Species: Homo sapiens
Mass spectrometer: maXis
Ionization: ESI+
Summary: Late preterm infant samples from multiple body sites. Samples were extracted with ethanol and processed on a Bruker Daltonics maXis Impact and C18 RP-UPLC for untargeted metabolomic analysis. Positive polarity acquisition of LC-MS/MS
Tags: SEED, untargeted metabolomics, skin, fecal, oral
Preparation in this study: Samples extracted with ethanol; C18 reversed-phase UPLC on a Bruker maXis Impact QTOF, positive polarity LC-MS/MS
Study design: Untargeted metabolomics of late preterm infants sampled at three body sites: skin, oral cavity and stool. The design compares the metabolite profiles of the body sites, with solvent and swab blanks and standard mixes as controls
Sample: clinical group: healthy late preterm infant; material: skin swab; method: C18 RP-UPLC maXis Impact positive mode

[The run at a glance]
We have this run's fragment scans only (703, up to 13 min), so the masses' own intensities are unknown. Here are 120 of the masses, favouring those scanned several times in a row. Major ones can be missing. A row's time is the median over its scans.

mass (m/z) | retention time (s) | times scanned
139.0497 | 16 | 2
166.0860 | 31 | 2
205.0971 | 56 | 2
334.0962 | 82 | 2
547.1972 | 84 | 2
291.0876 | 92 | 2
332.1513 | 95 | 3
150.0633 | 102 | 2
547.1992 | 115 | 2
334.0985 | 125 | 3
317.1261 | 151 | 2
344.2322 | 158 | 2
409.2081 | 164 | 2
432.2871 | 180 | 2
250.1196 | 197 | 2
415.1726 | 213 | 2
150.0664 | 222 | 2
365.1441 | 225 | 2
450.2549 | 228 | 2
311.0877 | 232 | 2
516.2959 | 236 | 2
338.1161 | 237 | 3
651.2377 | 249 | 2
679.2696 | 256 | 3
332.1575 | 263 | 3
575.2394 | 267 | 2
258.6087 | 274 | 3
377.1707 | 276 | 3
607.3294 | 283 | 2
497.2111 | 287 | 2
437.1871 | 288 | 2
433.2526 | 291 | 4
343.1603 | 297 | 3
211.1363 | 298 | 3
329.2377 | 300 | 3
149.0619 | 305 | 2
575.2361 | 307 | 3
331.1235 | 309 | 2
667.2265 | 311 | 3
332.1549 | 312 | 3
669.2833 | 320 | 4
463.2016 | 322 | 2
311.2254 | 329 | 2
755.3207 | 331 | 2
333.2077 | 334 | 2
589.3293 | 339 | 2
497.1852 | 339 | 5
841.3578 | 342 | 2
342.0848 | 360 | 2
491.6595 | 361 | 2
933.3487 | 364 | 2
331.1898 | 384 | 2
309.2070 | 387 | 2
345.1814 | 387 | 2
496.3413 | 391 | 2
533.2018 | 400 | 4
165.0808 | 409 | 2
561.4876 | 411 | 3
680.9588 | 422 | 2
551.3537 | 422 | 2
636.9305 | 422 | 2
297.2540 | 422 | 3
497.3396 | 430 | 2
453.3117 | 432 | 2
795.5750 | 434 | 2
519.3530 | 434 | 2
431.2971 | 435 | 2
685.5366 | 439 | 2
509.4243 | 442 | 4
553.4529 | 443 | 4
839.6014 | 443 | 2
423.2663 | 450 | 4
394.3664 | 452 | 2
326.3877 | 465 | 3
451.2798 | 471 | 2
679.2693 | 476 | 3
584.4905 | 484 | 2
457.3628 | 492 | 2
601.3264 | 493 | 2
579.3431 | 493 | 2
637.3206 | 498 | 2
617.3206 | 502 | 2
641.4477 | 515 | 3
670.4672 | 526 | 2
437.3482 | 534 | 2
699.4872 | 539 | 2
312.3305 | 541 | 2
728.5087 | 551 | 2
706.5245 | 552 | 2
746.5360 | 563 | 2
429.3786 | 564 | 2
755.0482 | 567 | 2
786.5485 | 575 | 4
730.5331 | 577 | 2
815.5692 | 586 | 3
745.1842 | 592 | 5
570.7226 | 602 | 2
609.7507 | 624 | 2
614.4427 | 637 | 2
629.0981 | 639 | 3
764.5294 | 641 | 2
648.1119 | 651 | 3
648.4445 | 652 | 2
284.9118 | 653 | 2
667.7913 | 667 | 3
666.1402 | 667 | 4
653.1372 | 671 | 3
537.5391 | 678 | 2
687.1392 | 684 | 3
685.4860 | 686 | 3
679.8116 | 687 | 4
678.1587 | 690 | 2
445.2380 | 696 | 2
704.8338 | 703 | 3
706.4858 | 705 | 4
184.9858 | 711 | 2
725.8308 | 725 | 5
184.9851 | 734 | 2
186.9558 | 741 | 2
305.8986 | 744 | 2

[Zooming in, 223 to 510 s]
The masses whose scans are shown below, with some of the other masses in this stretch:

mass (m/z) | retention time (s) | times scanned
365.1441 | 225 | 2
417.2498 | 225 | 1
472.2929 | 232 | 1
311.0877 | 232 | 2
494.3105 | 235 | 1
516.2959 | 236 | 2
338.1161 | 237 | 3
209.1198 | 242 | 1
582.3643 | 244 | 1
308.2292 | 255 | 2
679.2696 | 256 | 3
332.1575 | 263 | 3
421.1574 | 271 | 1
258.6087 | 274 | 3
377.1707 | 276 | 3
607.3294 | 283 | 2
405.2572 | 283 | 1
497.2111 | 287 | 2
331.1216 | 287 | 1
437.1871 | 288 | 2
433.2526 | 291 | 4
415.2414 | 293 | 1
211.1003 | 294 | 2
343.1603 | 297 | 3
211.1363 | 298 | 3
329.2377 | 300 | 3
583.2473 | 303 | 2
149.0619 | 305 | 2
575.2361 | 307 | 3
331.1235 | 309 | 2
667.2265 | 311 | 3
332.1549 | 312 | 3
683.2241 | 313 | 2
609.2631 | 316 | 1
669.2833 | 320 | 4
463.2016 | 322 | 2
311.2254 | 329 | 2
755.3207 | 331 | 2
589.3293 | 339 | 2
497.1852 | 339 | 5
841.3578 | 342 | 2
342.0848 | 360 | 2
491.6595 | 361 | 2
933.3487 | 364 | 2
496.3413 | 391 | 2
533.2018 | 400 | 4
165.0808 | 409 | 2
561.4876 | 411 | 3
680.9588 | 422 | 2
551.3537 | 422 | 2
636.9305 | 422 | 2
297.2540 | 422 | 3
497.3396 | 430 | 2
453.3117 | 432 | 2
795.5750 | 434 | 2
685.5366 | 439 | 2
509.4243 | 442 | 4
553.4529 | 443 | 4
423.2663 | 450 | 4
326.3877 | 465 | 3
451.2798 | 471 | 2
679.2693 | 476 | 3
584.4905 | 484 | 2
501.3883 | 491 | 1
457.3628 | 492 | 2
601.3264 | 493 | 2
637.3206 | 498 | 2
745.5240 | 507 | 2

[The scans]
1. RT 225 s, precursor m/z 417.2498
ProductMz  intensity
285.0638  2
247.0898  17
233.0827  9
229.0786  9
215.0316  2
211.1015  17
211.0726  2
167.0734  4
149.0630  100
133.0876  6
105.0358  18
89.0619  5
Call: Ion formula probably C21H37O8+. The call may need more than this one scan. Much of the strong signal is not assigned to this ion.

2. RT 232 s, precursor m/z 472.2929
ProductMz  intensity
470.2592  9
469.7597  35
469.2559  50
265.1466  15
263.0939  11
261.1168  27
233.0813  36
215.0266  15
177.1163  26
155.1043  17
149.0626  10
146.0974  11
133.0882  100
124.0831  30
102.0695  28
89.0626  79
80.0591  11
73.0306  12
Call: Ion formula probably C24H42NO8+. A better scan would help confirm this.

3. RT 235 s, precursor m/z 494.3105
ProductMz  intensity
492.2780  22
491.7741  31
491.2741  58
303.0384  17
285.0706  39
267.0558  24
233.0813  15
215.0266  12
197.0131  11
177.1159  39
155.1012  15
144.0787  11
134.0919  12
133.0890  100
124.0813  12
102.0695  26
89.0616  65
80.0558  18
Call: By mass alone: 89.0616 C4H9O2+. Possible markers: 89.0616 (polyethylene glycol unit). Formula: undetermined. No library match.

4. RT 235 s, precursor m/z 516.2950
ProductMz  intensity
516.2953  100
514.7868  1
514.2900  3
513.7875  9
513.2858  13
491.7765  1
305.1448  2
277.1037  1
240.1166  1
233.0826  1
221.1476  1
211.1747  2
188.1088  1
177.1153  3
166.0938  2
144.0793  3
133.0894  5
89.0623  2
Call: Ion formula probably C26H46NO7S+. A better scan would help confirm this.

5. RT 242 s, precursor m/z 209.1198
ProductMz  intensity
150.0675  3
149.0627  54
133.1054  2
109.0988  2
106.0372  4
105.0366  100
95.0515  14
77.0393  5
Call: Formula candidates: C9H21O3S+ 0.20. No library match.

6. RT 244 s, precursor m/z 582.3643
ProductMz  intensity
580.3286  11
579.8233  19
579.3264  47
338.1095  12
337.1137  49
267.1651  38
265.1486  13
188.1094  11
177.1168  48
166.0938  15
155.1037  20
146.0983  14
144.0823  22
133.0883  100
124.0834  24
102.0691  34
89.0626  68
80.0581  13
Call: Ion formula probably C38H48NO4+. This ion alone may not settle the call.
Peak formulas, by exact mass:
  188.1094: C12H14NO+
  146.0983: C10H12N+
  144.0823: C10H10N+

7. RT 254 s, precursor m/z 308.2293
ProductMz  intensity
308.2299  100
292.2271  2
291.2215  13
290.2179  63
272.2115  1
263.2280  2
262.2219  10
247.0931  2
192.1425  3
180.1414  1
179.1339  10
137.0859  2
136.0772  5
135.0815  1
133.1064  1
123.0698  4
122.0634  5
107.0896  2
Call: Neutral losses: H2O to 290.2179, CH2O2 to 262.2219. Formula: undetermined. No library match.

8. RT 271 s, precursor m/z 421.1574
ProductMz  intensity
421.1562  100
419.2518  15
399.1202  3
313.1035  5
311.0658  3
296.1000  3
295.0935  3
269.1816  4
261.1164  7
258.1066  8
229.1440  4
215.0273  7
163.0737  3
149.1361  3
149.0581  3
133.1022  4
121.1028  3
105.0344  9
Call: By mass alone: 121.1028 C9H13+. Formula: undetermined. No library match.

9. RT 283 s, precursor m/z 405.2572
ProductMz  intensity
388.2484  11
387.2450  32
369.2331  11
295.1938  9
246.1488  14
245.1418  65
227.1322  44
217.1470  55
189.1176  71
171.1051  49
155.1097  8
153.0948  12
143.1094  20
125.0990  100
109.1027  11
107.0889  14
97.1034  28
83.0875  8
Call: Neutral losses: H2O to 387.2450, 2 H2O to 369.2331. By mass alone: 109.1027 C8H13+, 83.0875 C6H11+. Formula: undetermined. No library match.

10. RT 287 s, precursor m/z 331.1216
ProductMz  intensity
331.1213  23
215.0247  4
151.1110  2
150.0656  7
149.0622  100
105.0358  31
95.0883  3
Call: Ion formula probably C18H19O6+. A better scan would help confirm this. Much of the strong signal is not assigned to this ion.

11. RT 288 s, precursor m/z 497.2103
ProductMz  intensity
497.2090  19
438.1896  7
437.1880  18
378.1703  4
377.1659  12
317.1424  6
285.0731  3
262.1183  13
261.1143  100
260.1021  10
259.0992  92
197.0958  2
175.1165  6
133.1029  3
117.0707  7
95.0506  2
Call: Neutral losses: C2H4O2 to 437.1880. Formula candidates: C27H33N2O5S+ 0.14. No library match.

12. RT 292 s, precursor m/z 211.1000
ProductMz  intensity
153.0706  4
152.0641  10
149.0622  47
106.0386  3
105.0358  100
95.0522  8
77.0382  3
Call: Formula candidates: C8H19O4S+ 0.21. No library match.

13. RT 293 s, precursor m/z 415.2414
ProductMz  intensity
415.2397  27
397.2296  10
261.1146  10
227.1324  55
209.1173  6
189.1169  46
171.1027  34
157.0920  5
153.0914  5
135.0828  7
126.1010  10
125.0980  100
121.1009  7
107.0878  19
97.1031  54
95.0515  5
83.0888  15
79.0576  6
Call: By mass alone: 125.0980 C8H13O+, 97.1031 C7H13+. Formula: undetermined. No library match.

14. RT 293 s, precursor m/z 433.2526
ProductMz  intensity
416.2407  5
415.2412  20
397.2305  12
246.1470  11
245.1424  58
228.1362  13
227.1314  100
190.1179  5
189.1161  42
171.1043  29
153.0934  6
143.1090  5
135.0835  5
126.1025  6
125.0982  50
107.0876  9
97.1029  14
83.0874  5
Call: Neutral losses: H2O to 415.2412, 2 H2O to 397.2305. By mass alone: 125.0982 C8H13O+, 107.0876 C8H11+, 97.1029 C7H13+. Formula: undetermined. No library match.

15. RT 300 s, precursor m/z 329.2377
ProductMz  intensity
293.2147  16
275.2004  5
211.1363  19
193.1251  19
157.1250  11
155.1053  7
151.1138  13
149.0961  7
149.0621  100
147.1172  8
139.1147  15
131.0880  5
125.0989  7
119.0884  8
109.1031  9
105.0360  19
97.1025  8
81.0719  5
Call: Neutral losses: 2 H2O to 293.2147. By mass alone: 151.1138 C10H15O+, 109.1031 C8H13+, 97.1025 C7H13+, 81.0719 C6H9+. Formula: undetermined. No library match.

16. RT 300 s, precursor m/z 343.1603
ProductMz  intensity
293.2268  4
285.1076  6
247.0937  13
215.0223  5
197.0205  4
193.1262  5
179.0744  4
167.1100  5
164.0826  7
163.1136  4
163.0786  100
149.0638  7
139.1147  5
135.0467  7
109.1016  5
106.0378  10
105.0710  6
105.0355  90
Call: Ion formula probably C20H24ClN2O+. A better scan would help confirm this. Much of the strong signal is not assigned to this ion.

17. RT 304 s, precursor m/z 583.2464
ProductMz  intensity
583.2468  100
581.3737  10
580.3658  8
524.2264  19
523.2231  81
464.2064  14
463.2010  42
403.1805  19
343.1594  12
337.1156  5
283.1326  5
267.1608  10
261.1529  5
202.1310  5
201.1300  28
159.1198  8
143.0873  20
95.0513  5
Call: Ion formula probably C28H39O13+. A better scan would help confirm this.
Peak formulas, by exact mass:
  523.2231: C26H35O11+ (C2H4O2 lost)
  463.2010: C24H31O9+
  343.1594: C13H27O10+
  337.1156: C13H21O10+
  283.1326: C18H19O3+
  267.1608: C15H23O4+
  201.1300: C14H17O+
  143.0873: C11H11+

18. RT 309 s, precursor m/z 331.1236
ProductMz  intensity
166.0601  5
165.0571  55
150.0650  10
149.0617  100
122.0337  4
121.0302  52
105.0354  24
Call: Formula candidates: C16H19N4O2S+ 0.34. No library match.

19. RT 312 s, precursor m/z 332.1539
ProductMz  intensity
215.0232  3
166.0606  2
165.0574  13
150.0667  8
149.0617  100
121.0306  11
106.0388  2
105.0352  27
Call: [M+NH4]+ of C18H18O5, probably Diethylene glycol dibenzoate, O=C(OCCOCCOC(=O)c1ccccc1)c1ccccc1. Likely class: Benzene and substituted derivatives. A better scan would help confirm this.
Ranked candidates for C18H18O5 [M+NH4]+:
  Diethylene glycol dibenzoate, O=C(OCCOCCOC(=O)c1ccccc1)c1ccccc1 (84%)
  not listed (16%)
Peak formulas, by exact mass:
  149.0617: C9H9O2+ (*CCOC(=O)c1ccccc1)
  105.0352: C7H5O+ benzoyl

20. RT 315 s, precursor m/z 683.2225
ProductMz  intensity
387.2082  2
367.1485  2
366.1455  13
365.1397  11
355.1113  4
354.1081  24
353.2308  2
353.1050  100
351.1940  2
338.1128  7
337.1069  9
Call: Formula candidates: C31H39O17+ 0.32. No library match.

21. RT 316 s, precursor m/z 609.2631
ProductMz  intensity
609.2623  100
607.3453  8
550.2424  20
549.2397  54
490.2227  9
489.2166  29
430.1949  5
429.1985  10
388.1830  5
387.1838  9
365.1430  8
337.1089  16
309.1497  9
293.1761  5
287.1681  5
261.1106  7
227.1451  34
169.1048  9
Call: Neutral losses: C2H4O2 to 549.2397, C6H12O6 to 429.1985. Formula: undetermined. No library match.

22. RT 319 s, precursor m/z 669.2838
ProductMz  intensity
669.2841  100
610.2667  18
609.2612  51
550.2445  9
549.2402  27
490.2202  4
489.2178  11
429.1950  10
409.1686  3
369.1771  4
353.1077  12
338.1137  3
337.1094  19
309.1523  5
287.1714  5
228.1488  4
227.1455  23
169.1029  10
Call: Neutral losses: C2H4O2 to 609.2612, C6H12O6 to 489.2178. Formula: undetermined. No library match.

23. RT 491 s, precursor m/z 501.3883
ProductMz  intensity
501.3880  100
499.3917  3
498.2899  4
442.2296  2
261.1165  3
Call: Ion formula probably C32H51O4+. The selected precursor is its M+2 isotope peak.

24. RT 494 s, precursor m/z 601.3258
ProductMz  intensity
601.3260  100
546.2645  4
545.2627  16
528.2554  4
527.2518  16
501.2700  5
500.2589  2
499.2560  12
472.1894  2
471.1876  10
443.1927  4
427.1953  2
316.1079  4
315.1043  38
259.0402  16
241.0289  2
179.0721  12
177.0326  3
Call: Neutral losses: C4H8 to 545.2627. Formula candidates: C30H49O12+ 0.16. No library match.

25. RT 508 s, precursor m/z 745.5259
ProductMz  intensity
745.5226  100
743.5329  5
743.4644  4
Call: Ion formula probably C38H79KN2O7P+. This ion alone may not settle the call.

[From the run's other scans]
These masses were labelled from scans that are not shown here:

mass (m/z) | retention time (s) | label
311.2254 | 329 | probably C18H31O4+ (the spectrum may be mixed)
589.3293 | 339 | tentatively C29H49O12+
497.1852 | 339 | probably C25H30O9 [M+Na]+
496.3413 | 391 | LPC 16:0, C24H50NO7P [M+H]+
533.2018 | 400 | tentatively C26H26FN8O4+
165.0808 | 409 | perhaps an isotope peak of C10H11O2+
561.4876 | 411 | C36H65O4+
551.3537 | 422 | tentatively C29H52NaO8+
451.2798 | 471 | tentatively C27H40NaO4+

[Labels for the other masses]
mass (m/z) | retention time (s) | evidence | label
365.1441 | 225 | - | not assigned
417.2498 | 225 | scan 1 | tentatively C21H37O8+ (the spectrum may be mixed), in a PEG-type series, so probably a contaminant
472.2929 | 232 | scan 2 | tentatively C24H42NO8+
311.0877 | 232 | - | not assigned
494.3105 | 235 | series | probably an ethoxylated polymer, one of a series with steps of C2H4O
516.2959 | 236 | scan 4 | tentatively C26H46NO7S+, in a PEG-type series, so probably a contaminant
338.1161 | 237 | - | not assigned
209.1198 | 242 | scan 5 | not assigned
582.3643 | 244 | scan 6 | tentatively C38H48NO4+, in a PEG-type series, so probably a contaminant
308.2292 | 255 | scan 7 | not assigned
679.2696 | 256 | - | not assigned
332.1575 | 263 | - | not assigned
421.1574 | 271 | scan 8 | not assigned
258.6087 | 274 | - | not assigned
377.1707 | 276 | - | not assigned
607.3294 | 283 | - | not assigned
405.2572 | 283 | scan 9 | not assigned
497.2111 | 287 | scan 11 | not assigned
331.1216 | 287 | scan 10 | tentatively C18H19O6+ (the spectrum may be mixed)
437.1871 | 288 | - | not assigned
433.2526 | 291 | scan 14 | not assigned
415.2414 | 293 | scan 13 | not assigned
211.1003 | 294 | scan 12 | not assigned
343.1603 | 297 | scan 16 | tentatively C20H24ClN2O+ (the spectrum may be mixed)
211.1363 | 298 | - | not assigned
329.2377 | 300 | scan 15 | not assigned
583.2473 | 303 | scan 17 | tentatively C28H39O13+
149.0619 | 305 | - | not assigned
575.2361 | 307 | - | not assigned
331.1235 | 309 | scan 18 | not assigned
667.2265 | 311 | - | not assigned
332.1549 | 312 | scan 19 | likely Diethylene glycol dibenzoate, C18H18O5 [M+NH4]+, usually a lab contaminant
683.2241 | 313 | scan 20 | not assigned
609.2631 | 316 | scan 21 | not assigned
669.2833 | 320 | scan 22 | not assigned
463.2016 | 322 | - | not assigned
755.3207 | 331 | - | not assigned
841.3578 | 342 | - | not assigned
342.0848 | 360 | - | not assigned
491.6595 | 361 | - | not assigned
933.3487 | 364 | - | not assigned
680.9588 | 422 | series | probably an ethoxylated polymer, one of a series with steps of C2H4O
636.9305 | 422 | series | probably an ethoxylated polymer, one of a series with steps of C2H4O
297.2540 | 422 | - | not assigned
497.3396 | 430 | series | probably an ethoxylated polymer, one of a series with steps of C2H4O
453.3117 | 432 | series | probably an ethoxylated polymer, one of a series with steps of C2H4O
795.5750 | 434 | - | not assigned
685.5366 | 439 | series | probably an ethoxylated polymer, one of a series with steps of C2H4O
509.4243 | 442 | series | probably an ethoxylated polymer, one of a series with steps of C2H4O
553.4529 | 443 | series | probably an ethoxylated polymer, one of a series with steps of C2H4O
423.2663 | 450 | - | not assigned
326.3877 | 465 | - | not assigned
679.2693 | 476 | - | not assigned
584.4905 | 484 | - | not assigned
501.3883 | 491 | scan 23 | perhaps an isotope peak of C32H51O4+
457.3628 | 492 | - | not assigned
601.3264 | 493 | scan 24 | not assigned
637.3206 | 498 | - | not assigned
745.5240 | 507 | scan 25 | tentatively C38H79KN2O7P+